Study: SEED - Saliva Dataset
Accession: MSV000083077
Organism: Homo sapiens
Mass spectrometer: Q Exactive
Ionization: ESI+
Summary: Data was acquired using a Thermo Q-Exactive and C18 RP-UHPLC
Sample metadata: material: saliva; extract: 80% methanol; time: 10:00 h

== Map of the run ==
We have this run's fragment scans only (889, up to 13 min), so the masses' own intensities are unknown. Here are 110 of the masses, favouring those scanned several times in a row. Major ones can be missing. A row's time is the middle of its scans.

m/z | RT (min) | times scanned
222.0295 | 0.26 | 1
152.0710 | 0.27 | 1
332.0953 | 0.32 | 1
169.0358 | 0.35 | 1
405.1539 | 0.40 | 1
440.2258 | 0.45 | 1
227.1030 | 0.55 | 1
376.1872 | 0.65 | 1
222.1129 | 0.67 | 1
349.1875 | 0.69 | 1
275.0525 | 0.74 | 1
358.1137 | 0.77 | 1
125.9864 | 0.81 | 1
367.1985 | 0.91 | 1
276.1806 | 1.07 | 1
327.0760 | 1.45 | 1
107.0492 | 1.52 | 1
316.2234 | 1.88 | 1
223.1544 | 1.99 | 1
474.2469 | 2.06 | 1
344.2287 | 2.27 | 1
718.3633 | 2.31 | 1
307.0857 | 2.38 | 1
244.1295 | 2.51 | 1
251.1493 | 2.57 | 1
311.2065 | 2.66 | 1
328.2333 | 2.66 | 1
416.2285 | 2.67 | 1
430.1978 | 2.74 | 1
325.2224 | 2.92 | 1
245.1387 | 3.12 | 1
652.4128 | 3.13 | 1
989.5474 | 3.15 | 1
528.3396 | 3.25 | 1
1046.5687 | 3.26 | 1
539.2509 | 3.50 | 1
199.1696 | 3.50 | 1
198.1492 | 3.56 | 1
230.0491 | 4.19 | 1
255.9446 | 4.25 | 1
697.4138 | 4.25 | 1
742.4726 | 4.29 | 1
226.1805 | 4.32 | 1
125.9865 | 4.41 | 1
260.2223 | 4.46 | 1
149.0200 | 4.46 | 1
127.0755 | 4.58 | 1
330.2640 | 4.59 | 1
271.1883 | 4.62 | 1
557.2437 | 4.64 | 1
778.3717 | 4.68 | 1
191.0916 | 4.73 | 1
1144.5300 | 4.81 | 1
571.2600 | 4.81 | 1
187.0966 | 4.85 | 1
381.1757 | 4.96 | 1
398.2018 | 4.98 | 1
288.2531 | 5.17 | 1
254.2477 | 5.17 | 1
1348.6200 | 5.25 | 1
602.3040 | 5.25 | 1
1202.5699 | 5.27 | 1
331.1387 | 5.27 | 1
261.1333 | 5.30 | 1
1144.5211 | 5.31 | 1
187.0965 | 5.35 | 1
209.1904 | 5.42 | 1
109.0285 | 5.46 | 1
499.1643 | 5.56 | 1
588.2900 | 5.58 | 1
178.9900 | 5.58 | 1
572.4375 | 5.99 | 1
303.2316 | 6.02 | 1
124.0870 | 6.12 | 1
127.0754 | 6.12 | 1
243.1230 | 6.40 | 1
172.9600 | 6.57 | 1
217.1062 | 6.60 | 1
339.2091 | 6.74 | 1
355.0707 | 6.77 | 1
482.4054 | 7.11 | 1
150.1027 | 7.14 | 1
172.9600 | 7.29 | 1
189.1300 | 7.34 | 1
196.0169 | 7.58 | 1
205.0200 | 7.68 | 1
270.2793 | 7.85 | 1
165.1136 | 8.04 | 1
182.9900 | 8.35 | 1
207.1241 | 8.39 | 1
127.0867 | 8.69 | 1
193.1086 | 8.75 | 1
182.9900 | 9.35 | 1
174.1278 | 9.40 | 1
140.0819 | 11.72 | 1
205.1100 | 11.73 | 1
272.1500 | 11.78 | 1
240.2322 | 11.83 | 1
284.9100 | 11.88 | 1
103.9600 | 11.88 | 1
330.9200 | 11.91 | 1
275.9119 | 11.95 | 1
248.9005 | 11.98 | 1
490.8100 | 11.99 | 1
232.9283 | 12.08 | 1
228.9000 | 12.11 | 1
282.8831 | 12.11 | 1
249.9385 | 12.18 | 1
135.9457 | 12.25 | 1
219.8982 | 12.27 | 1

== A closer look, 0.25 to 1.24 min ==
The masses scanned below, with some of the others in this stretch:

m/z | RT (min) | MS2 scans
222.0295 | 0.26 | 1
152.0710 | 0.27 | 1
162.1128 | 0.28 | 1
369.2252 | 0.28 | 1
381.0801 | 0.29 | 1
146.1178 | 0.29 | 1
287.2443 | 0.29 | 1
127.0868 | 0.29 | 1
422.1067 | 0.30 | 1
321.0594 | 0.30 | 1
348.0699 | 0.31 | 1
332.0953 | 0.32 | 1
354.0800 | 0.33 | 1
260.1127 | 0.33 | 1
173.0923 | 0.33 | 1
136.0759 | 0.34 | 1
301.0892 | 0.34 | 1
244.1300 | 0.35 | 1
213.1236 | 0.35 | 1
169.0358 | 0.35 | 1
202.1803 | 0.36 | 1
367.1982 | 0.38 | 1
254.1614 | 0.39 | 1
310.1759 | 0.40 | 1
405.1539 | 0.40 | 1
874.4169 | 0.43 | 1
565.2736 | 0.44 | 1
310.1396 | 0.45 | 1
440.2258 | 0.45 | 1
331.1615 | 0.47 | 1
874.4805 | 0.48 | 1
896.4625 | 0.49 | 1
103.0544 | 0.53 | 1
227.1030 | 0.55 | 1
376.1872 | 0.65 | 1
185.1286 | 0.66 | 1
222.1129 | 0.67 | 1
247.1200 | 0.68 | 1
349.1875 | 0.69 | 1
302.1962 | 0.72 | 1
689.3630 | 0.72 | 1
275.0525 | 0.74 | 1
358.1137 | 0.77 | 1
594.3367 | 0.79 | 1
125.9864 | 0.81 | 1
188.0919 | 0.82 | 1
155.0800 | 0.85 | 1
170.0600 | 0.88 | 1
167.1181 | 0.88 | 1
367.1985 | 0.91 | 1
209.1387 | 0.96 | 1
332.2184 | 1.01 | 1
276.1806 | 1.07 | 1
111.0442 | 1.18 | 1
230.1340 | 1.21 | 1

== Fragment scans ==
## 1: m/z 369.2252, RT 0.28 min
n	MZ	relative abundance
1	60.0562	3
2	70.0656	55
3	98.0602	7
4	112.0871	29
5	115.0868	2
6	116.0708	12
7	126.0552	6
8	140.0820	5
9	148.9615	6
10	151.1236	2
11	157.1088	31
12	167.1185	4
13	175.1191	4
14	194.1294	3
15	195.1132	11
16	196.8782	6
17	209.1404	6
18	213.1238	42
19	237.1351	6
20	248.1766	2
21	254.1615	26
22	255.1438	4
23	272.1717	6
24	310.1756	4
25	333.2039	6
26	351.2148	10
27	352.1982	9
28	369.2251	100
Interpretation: [M+H]+ of C16H28N6O4; probably H-arg-pro-pro-oh sulfate salt, NC(N)=NCCCC(N)C(=O)N1CCCC1C(=O)N1CCCC1C(=O)O or a near isomer. Class: Polypeptides.
Assigned peaks: 369.2251: C16H29N6O4+ (precursor); 352.1982: C16H26N5O4+ (NH3 lost); 351.2148: C16H27N6O3+ (H2O lost); 333.2039: C16H25N6O2+ (2 H2O lost); 272.1717: C11H22N5O3+ (C5H7NO lost); 254.1615: C11H20N5O2+; 248.1766: C14H22N3O+; 237.1351: C11H17N4O2+; 213.1238: C10H17N2O3+; 209.1404: C10H17N4O+; 195.1132: C10H15N2O2+; 194.1294: C10H16N3O+; 175.1191: C6H15N4O2+; 167.1185: C9H15N2O+; 157.1088: C6H13N4O+; 151.1236: C9H15N2+; 140.0820: C6H10N3O+; 126.0552: C6H8NO2+; 116.0708: C5H10NO2+; 115.0868: C5H11N2O+; 112.0871: C5H10N3+; 98.0602: C5H8NO+; 70.0656: C4H8N+

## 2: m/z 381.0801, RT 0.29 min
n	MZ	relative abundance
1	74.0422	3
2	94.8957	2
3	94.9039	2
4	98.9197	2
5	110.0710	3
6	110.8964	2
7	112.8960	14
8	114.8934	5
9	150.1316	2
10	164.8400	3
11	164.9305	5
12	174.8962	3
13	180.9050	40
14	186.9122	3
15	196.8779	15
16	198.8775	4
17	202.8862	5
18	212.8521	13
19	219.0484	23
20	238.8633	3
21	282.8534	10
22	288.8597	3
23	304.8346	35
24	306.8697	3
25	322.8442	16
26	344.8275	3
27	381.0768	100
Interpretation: Likely inorganic or metal-containing ion.

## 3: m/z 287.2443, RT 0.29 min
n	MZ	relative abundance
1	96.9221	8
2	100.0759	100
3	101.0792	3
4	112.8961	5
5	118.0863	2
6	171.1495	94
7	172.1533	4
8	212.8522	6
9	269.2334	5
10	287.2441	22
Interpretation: Likely N1,N12-Diacetylspermine, CC(=O)NCCCNCCCCNCCCNC(C)=O (C14H30N4O2, [M+H]+). Class: Carboximidic acids and derivatives.
Structure candidates for C14H30N4O2 [M+H]+, most likely first: N1,N12-Diacetylspermine, CC(=O)NCCCNCCCCNCCCNC(C)=O 0.72; something else 0.28
Assigned peaks: 287.2441: C14H31N4O2+ (precursor); 269.2334: C14H29N4O+ (H2O lost); 171.1495: C9H19N2O+ from *CCCCNCCCNC(C)=O; 100.0759: C5H10NO+ from *CCCNC(C)=O

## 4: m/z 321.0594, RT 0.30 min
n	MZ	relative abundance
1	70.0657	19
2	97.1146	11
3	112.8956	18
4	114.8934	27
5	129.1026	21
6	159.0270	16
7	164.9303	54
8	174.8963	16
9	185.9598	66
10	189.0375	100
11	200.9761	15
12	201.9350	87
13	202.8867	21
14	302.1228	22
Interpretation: Likely inorganic or metal-containing ion.

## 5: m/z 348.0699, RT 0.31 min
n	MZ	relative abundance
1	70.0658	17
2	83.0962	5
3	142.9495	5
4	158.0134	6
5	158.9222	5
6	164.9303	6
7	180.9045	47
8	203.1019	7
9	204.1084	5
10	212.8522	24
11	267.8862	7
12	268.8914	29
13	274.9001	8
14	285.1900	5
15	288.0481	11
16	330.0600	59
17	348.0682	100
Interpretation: Likely inorganic or metal-containing ion.

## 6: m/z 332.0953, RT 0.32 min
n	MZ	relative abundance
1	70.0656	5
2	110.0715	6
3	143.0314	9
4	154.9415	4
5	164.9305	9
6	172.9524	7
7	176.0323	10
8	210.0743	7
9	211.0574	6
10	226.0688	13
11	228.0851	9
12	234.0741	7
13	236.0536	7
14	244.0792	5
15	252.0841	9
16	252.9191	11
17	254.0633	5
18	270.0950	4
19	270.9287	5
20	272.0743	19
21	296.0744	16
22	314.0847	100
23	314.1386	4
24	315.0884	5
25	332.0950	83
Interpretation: [M+Na]+, C11H19NO9, CC(=O)NC1C(O)CC(O)(C(=O)O)OC1C(O)C(O)CO, N-acetylneuraminate [level 2]. Class: Organic oxygen compounds > Organooxygen compounds.
Assigned peaks: 332.0950: C11H19NNaO9+ (precursor); 314.0847: C11H17NNaO8+ (H2O lost); 272.0743: C9H15NNaO7+ (C2H4O2 lost); 270.0950: C10H17NNaO6+ (CH2O3 lost); 254.0633: C9H13NNaO6+ (C2H6O3 lost); 252.0841: C10H15NNaO5+ (CH4O4 lost); 244.0792: C8H15NNaO6+ (C3H4O3 lost); 228.0851: C8H15NNaO5+; 226.0688: C8H13NNaO5+; 211.0574: C8H12NaO5+; 210.0743: C8H13NNaO4+; 143.0314: C4H8NaO4+

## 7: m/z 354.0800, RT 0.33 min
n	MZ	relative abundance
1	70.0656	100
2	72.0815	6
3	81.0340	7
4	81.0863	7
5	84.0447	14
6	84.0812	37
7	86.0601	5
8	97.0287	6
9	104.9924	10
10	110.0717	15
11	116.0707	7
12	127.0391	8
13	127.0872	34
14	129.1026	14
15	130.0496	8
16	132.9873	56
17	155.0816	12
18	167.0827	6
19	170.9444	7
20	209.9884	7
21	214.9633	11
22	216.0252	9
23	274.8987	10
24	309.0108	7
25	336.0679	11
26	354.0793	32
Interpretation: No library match. Formula: undetermined. Fragments with one fitting formula: 129.1026 C6H13N2O+, 127.0872 C6H11N2O+, 127.0391 C6H7O3+, 116.0707 C5H10NO2+, 110.0717 C5H8N3+, 97.0287 C5H5O2+, 86.0601 C4H8NO+, 84.0812 C5H10N+, 84.0447 C4H6NO+, 81.0340 C5H5O+, 70.0656 C4H8N+. Often a marker: 110.0717 (histidine immonium), 84.0812 (lysine or pipecolate immonium), 70.0656 (proline immonium); isomers are possible.

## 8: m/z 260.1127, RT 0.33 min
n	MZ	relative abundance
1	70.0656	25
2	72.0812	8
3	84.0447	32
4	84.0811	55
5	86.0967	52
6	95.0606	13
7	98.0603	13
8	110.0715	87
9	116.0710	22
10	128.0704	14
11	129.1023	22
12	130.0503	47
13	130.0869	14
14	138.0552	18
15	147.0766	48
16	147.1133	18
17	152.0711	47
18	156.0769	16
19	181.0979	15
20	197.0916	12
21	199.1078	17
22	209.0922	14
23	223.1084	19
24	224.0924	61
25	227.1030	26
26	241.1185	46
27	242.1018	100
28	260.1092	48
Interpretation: Tentative composition C11H18NO6+. This ion alone may not settle the call.
Assigned peaks: 242.1018: C11H16NO5+ (H2O lost); 224.0924: C11H14NO4+ (2 H2O lost); 152.0711: C8H10NO2+

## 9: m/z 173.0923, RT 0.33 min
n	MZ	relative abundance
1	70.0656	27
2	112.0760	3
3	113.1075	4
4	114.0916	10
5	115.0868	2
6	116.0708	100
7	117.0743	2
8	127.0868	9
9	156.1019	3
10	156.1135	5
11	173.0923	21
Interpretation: [M+H]+ of C7H12N2O3; probably Glycyl-L-proline, NCC(=O)N1CCCC1C(=O)O or a near isomer. Class: Carboxylic acids and derivatives.
Assigned peaks: 173.0923: C7H13N2O3+ (precursor); 127.0868: C6H11N2O+ (CH2O2 lost); 116.0708: C5H10NO2+ (C2H3NO lost); 114.0916: C6H12NO+ (CHNO2 lost); 70.0656: C4H8N+

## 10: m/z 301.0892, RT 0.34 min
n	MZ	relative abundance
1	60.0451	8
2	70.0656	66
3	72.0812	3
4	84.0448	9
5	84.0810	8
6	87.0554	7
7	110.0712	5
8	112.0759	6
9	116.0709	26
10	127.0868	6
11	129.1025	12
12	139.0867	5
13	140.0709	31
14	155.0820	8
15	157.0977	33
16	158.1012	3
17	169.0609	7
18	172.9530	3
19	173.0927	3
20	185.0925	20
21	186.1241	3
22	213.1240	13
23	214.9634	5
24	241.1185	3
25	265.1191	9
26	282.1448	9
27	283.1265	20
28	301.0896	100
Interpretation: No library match. Formula: undetermined. Fragments with one fitting formula: 169.0609 C7H9N2O3+, 140.0709 C7H10NO2+, 139.0867 C7H11N2O+, 127.0868 C6H11N2O+, 116.0709 C5H10NO2+, 112.0759 C6H10NO+, 110.0712 C5H8N3+, 87.0554 C3H7N2O+, 84.0810 C5H10N+, 84.0448 C4H6NO+, 70.0656 C4H8N+. Often a marker: 70.0656 (proline immonium); isomers are possible.

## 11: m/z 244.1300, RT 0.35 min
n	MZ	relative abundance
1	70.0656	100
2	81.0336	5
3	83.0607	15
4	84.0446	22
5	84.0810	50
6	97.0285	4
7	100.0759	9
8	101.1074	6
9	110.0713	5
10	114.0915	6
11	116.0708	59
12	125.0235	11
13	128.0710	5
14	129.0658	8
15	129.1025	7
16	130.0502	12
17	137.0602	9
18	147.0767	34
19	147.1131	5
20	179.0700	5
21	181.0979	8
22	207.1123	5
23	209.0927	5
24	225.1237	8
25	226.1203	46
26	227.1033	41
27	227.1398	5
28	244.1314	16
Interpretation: Likely formula C10H17N3O4 ([M+H]+, ion C10H18N3O4+). Class: Carboxylic acids and derivatives.
Assigned peaks: 244.1314: C10H18N3O4+ (precursor); 227.1033: C10H15N2O4+ (NH3 lost); 209.0927: C10H13N2O3+ (H2O + NH3 lost); 181.0979: C9H13N2O2+ (CH5NO2 lost); 147.1131: C6H15N2O2+ (C4H3NO2 lost); 147.0767: C5H11N2O3+ (C5H7NO lost); 137.0602: C8H9O2+; 130.0502: C5H8NO3+; 129.1025: C6H13N2O+; 129.0658: C5H9N2O2+; 128.0710: C6H10NO2+; 125.0235: C6H5O3+; 116.0708: C5H10NO2+; 114.0915: C6H12NO+; 110.0713: C5H8N3+; 101.1074: C5H13N2+; 100.0759: C5H10NO+; 97.0285: C5H5O2+; 84.0810: C5H10N+; 84.0446: C4H6NO+; 83.0607: C4H7N2+; 81.0336: C5H5O+; 70.0656: C4H8N+

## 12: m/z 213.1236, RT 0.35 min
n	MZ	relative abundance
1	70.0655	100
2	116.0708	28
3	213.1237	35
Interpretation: [M+H]+ of C10H16N2O3; probably Pro-Pro, O=C(O)C1CCCN1C(=O)C1CCCN1 or a near isomer. Class: Carboxylic acids and derivatives.
Assigned peaks: 213.1237: C10H17N2O3+ (precursor); 116.0708: C5H10NO2+ (C5H7NO lost); 70.0655: C4H8N+

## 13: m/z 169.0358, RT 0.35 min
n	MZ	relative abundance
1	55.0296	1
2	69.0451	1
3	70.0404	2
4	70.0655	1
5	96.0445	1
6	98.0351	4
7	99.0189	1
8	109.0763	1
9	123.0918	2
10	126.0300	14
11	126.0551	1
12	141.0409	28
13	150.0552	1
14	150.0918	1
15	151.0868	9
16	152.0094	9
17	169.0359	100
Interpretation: Likely Uric acid, O=c1[nH]c(=O)c2[nH]c(O)nc2[nH]1 (C5H4N4O3, [M+H]+). Class: Imidazopyrimidines.
Structure candidates for C5H4N4O3 [M+H]+, most likely first: Uric acid, O=c1[nH]c(=O)c2[nH]c(O)nc2[nH]1 0.87; 2,4-dihydro-1H-pyrazolo[4,3-d]pyrimidine-3,5,7-trione, O=c1[nH]c(=O)c2[nH][nH]c(=O)c2[nH]1 0.04; something else 0.09
Assigned peaks: 169.0359: C5H5N4O3+ (precursor); 141.0409: C4H5N4O2+ (CO lost); 126.0300: C4H4N3O2+ (HNCO lost); 98.0351: C3H4N3O+ (C2HNO2 lost)

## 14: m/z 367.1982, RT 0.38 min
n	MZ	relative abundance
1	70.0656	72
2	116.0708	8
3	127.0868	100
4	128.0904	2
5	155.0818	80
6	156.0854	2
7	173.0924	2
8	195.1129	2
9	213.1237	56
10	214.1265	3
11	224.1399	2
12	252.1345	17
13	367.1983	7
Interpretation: [M+H]+ of C17H26N4O5; a weak lead is NCC(=O)N1CCCC1C(=O)N1CCCC1C(=O)N1CCCC1C(=O)O or something close to it. Class: Polypeptides.
Assigned peaks: 367.1983: C17H27N4O5+ (precursor); 252.1345: C12H18N3O3+; 213.1237: C10H17N2O3+; 155.0818: C7H11N2O2+; 127.0868: C6H11N2O+; 116.0708: C5H10NO2+; 70.0656: C4H8N+

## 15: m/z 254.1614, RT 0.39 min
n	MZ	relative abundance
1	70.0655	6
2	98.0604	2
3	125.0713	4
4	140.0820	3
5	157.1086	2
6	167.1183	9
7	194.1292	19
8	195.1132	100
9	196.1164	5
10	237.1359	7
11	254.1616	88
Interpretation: [M+H]+ of C11H19N5O2; a weak lead is Verpacamide A, NC(N)=NCCCC1NC(=O)C2CCCN2C1=O or something close to it. Class: Carboxylic acids and derivatives.
Assigned peaks: 254.1616: C11H20N5O2+ (precursor); 237.1359: C11H17N4O2+ (NH3 lost); 195.1132: C10H15N2O2+ (CH5N3 lost); 194.1292: C10H16N3O+ (CH4N2O lost); 167.1183: C9H15N2O+ (C2H5N3O lost); 70.0655: C4H8N+

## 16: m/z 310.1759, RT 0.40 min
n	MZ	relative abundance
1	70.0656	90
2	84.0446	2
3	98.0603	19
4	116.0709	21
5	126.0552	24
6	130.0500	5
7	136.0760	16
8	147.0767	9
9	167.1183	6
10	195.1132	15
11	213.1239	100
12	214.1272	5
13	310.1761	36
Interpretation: [M+H]+ of C15H23N3O4; probably Pro-Pro-Pro, O=C(O)C1CCCN1C(=O)C1CCCN1C(=O)C1CCCN1 or a near isomer. Class: Polypeptides.
Assigned peaks: 310.1761: C15H24N3O4+ (precursor); 213.1239: C10H17N2O3+ (C5H7NO lost); 195.1132: C10H15N2O2+; 167.1183: C9H15N2O+; 147.0767: C5H11N2O3+; 136.0760: C8H10NO+; 130.0500: C5H8NO3+; 126.0552: C6H8NO2+; 116.0709: C5H10NO2+; 98.0603: C5H8NO+; 70.0656: C4H8N+

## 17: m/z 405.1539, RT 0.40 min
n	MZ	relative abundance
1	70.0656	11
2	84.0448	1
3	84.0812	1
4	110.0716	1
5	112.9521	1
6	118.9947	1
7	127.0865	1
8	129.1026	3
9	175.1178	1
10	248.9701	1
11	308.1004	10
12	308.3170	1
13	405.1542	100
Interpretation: Comes out with scan 14, and the two masses fit one molecule, C17H26N4O5, as [M+H]+ there and [M+K]+ here. That would make the ion C17H26KN4O5+.
Assigned peaks: 405.1542: C17H26KN4O5+ (precursor); 308.1004: C12H19KN3O4+ (C5H7NO lost); 129.1026: C6H13N2O+; 127.0865: C6H11N2O+; 110.0716: C5H8N3+; 84.0812: C5H10N+; 84.0448: C4H6NO+; 70.0656: C4H8N+

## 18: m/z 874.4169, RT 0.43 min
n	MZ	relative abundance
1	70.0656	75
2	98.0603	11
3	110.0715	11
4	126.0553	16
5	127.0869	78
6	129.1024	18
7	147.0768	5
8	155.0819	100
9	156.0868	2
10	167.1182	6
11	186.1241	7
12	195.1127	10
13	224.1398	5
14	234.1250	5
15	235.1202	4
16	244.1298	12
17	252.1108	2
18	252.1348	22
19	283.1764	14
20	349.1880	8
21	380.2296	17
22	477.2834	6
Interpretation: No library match. Formula: undetermined. Fragments with one fitting formula: 167.1182 C9H15N2O+, 155.0819 C7H11N2O2+, 147.0768 C5H11N2O3+, 129.1024 C6H13N2O+, 127.0869 C6H11N2O+, 126.0553 C6H8NO2+, 110.0715 C5H8N3+, 98.0603 C5H8NO+, 70.0656 C4H8N+. Often a marker: 70.0656 (proline immonium); isomers are possible.

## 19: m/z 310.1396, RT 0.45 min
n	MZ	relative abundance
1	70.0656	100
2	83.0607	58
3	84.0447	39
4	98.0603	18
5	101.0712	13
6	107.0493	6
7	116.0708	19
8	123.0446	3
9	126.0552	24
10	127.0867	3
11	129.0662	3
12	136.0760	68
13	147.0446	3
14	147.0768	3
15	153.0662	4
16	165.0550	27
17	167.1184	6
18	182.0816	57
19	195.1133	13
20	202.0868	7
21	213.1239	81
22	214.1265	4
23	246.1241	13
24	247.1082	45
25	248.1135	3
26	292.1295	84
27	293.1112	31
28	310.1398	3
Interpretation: [M+H]+ of C14H19N3O5; a weak lead is Gln-Tyr, NC(=O)CCC(N)C(=O)NC(Cc1ccc(O)cc1)C(=O)O or something close to it. Class: Carboxylic acids and derivatives.
Assigned peaks: 310.1398: C14H20N3O5+ (precursor); 292.1295: C14H18N3O4+ (H2O lost); 247.1082: C13H15N2O3+ (CH5NO2 lost); 246.1241: C13H16N3O2+ (CH2O2 + H2O lost); 213.1239: C10H17N2O3+ (C4H3NO2 lost); 202.0868: C12H12NO2+; 195.1133: C10H15N2O2+; 182.0816: C9H12NO3+; 167.1184: C9H15N2O+; 165.0550: C9H9O3+; 136.0760: C8H10NO+; 126.0552: C6H8NO2+; 116.0708: C5H10NO2+; 107.0493: C7H7O+; 101.0712: C4H9N2O+; 98.0603: C5H8NO+; 84.0447: C4H6NO+; 83.0607: C4H7N2+; 70.0656: C4H8N+

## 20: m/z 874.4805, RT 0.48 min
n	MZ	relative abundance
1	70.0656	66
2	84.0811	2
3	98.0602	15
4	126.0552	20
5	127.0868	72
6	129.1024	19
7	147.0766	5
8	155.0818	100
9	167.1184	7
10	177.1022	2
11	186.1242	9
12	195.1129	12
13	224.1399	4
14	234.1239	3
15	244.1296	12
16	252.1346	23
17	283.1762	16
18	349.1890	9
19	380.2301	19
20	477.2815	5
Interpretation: Likely formula C40H63N11O11 ([M+H]+, ion C40H64N11O11+). Class: Polypeptides.
Structure candidates for C40H63N11O11 [M+H]+, most likely first: NCCCCC(NC(=O)CNC(=O)C1CCCN1C(=O)C1CCCN1C(=O)C1CCCN1C(=O)C1CCCN1C(=O)CN)C(=O)N1CCCC1C(=O)NC(CCC(N)=O)C(=O)O (in silico) 0.14; something else 0.86
Assigned peaks: 349.1890: C18H21N8+; 252.1346: C12H18N3O3+; 244.1296: C10H18N3O4+; 195.1129: C10H15N2O2+; 186.1242: C8H16N3O2+; 167.1184: C9H15N2O+; 155.0818: C7H11N2O2+; 147.0766: C5H11N2O3+; 129.1024: C6H13N2O+; 127.0868: C6H11N2O+; 126.0552: C6H8NO2+; 98.0602: C5H8NO+; 70.0656: C4H8N+

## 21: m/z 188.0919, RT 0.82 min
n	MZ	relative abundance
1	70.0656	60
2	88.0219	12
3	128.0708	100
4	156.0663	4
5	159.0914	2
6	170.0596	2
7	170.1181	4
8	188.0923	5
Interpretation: Likely formula C8H13NO4 ([M+H]+, ion C8H14NO4+). Class: Carboxylic acids and derivatives.
Structure candidates for C8H13NO4 [M+H]+, most likely first: methyl 1-(2-hydroxyacetyl)pyrrolidine-2-carboxylate, COC(=O)C1CCCN1C(=O)CO 0.14; something else 0.86
Assigned peaks: 188.0923: C8H14NO4+ (precursor); 156.0663: C7H10NO3+ (CH4O lost); 128.0708: C6H10NO2+ (C2H4O2 lost); 70.0656: C4H8N+

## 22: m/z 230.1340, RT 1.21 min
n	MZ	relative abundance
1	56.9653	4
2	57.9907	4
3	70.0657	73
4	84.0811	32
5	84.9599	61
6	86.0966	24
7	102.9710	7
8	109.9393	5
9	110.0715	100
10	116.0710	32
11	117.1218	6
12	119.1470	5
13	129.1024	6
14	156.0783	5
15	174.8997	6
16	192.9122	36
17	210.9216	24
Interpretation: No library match. Formula: undetermined. Fragments with one fitting formula: 129.1024 C6H13N2O+, 110.0715 C5H8N3+, 86.0966 C5H12N+, 84.0811 C5H10N+, 70.0657 C4H8N+. Often a marker: 110.0715 (histidine immonium), 86.0966 (leucine or isoleucine immonium), 84.0811 (lysine or pipecolate immonium); isomers are possible.

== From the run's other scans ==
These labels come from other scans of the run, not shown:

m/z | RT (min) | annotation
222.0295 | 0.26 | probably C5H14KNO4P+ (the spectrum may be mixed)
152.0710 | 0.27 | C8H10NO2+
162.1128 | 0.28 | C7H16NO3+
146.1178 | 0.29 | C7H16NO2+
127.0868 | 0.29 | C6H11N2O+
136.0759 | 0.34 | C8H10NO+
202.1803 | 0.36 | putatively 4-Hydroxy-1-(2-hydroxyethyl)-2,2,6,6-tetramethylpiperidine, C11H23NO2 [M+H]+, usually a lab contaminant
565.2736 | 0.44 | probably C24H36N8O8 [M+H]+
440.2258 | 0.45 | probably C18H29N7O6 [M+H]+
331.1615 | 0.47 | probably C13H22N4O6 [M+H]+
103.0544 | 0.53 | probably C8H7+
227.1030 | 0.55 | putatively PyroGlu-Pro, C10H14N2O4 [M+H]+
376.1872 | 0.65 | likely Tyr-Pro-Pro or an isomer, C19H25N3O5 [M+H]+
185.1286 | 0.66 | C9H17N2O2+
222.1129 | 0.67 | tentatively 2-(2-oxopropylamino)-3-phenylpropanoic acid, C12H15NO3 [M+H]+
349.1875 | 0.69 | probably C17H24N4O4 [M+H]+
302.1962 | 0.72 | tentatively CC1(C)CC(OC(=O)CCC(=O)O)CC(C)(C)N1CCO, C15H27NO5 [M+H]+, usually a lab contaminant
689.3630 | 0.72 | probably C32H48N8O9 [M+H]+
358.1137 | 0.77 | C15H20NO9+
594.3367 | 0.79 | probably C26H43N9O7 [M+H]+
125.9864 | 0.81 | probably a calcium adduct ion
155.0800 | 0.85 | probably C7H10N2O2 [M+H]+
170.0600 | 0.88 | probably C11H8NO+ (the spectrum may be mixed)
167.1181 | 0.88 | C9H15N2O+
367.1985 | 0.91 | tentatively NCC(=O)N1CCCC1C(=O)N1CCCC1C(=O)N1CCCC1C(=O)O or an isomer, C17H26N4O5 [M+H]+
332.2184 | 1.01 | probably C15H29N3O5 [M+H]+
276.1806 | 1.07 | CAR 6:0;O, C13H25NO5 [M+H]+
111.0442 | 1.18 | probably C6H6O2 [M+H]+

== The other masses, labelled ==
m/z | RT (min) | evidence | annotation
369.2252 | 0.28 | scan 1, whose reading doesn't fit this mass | unknown
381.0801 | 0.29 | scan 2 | probably an inorganic or metal-containing ion
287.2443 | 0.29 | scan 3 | likely N1,N12-Diacetylspermine, C14H30N4O2 [M+H]+
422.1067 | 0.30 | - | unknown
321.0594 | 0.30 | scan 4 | probably an inorganic or metal-containing ion
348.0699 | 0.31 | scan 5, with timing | probably [M+K]+ of the molecule that gives 332.0953 (putatively N-acetylneuraminate)
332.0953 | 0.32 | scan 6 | putatively N-acetylneuraminate, C11H19NO9 [M+Na]+
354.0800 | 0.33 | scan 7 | unknown
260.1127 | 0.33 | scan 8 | tentatively C11H18NO6+
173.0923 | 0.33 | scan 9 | likely Glycyl-L-proline or an isomer, C7H12N2O3 [M+H]+
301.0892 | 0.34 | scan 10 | unknown
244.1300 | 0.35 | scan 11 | probably C10H17N3O4 [M+H]+
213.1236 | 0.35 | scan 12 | likely Pro-Pro or an isomer, C10H16N2O3 [M+H]+
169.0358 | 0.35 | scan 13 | likely Uric acid, C5H4N4O3 [M+H]+
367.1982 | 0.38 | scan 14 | tentatively NCC(=O)N1CCCC1C(=O)N1CCCC1C(=O)N1CCCC1C(=O)O or an isomer, C17H26N4O5 [M+H]+
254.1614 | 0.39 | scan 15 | tentatively Verpacamide A or an isomer, C11H19N5O2 [M+H]+
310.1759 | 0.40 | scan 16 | likely Pro-Pro-Pro or an isomer, C15H23N3O4 [M+H]+
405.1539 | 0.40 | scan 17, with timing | probably [M+K]+ of the molecule that gives 367.1982 (tentatively NCC(=O)N1CCCC1C(=O)N1CCCC1C(=O)N1CCCC1C(=O)O or an isomer)
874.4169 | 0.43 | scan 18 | unknown
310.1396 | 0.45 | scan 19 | tentatively Gln-Tyr or an isomer, C14H19N3O5 [M+H]+
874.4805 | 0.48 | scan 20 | probably C40H63N11O11 [M+H]+
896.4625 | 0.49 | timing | probably [M+Na]+ of the molecule that gives 874.4805 (C40H63N11O11)
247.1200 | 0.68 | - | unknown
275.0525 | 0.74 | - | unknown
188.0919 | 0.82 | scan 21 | probably C8H13NO4 [M+H]+
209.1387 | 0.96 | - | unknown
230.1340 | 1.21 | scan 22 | unknown

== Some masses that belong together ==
- At 0.32 min, 2 masses probably come from one molecule, putatively N-acetylneuraminate (C11H19NO9): 332.0953 [M+Na]+ and 348.0699 [M+K]+.
- At 0.38 min, 2 masses probably come from one molecule, tentatively NCC(=O)N1CCCC1C(=O)N1CCCC1C(=O)N1CCCC1C(=O)O or an isomer (C17H26N4O5): 367.1982 [M+H]+ and 405.1539 [M+K]+.
- At 0.48 min, 2 masses probably come from one molecule, C40H63N11O11: 874.4805 [M+H]+ and 896.4625 [M+Na]+.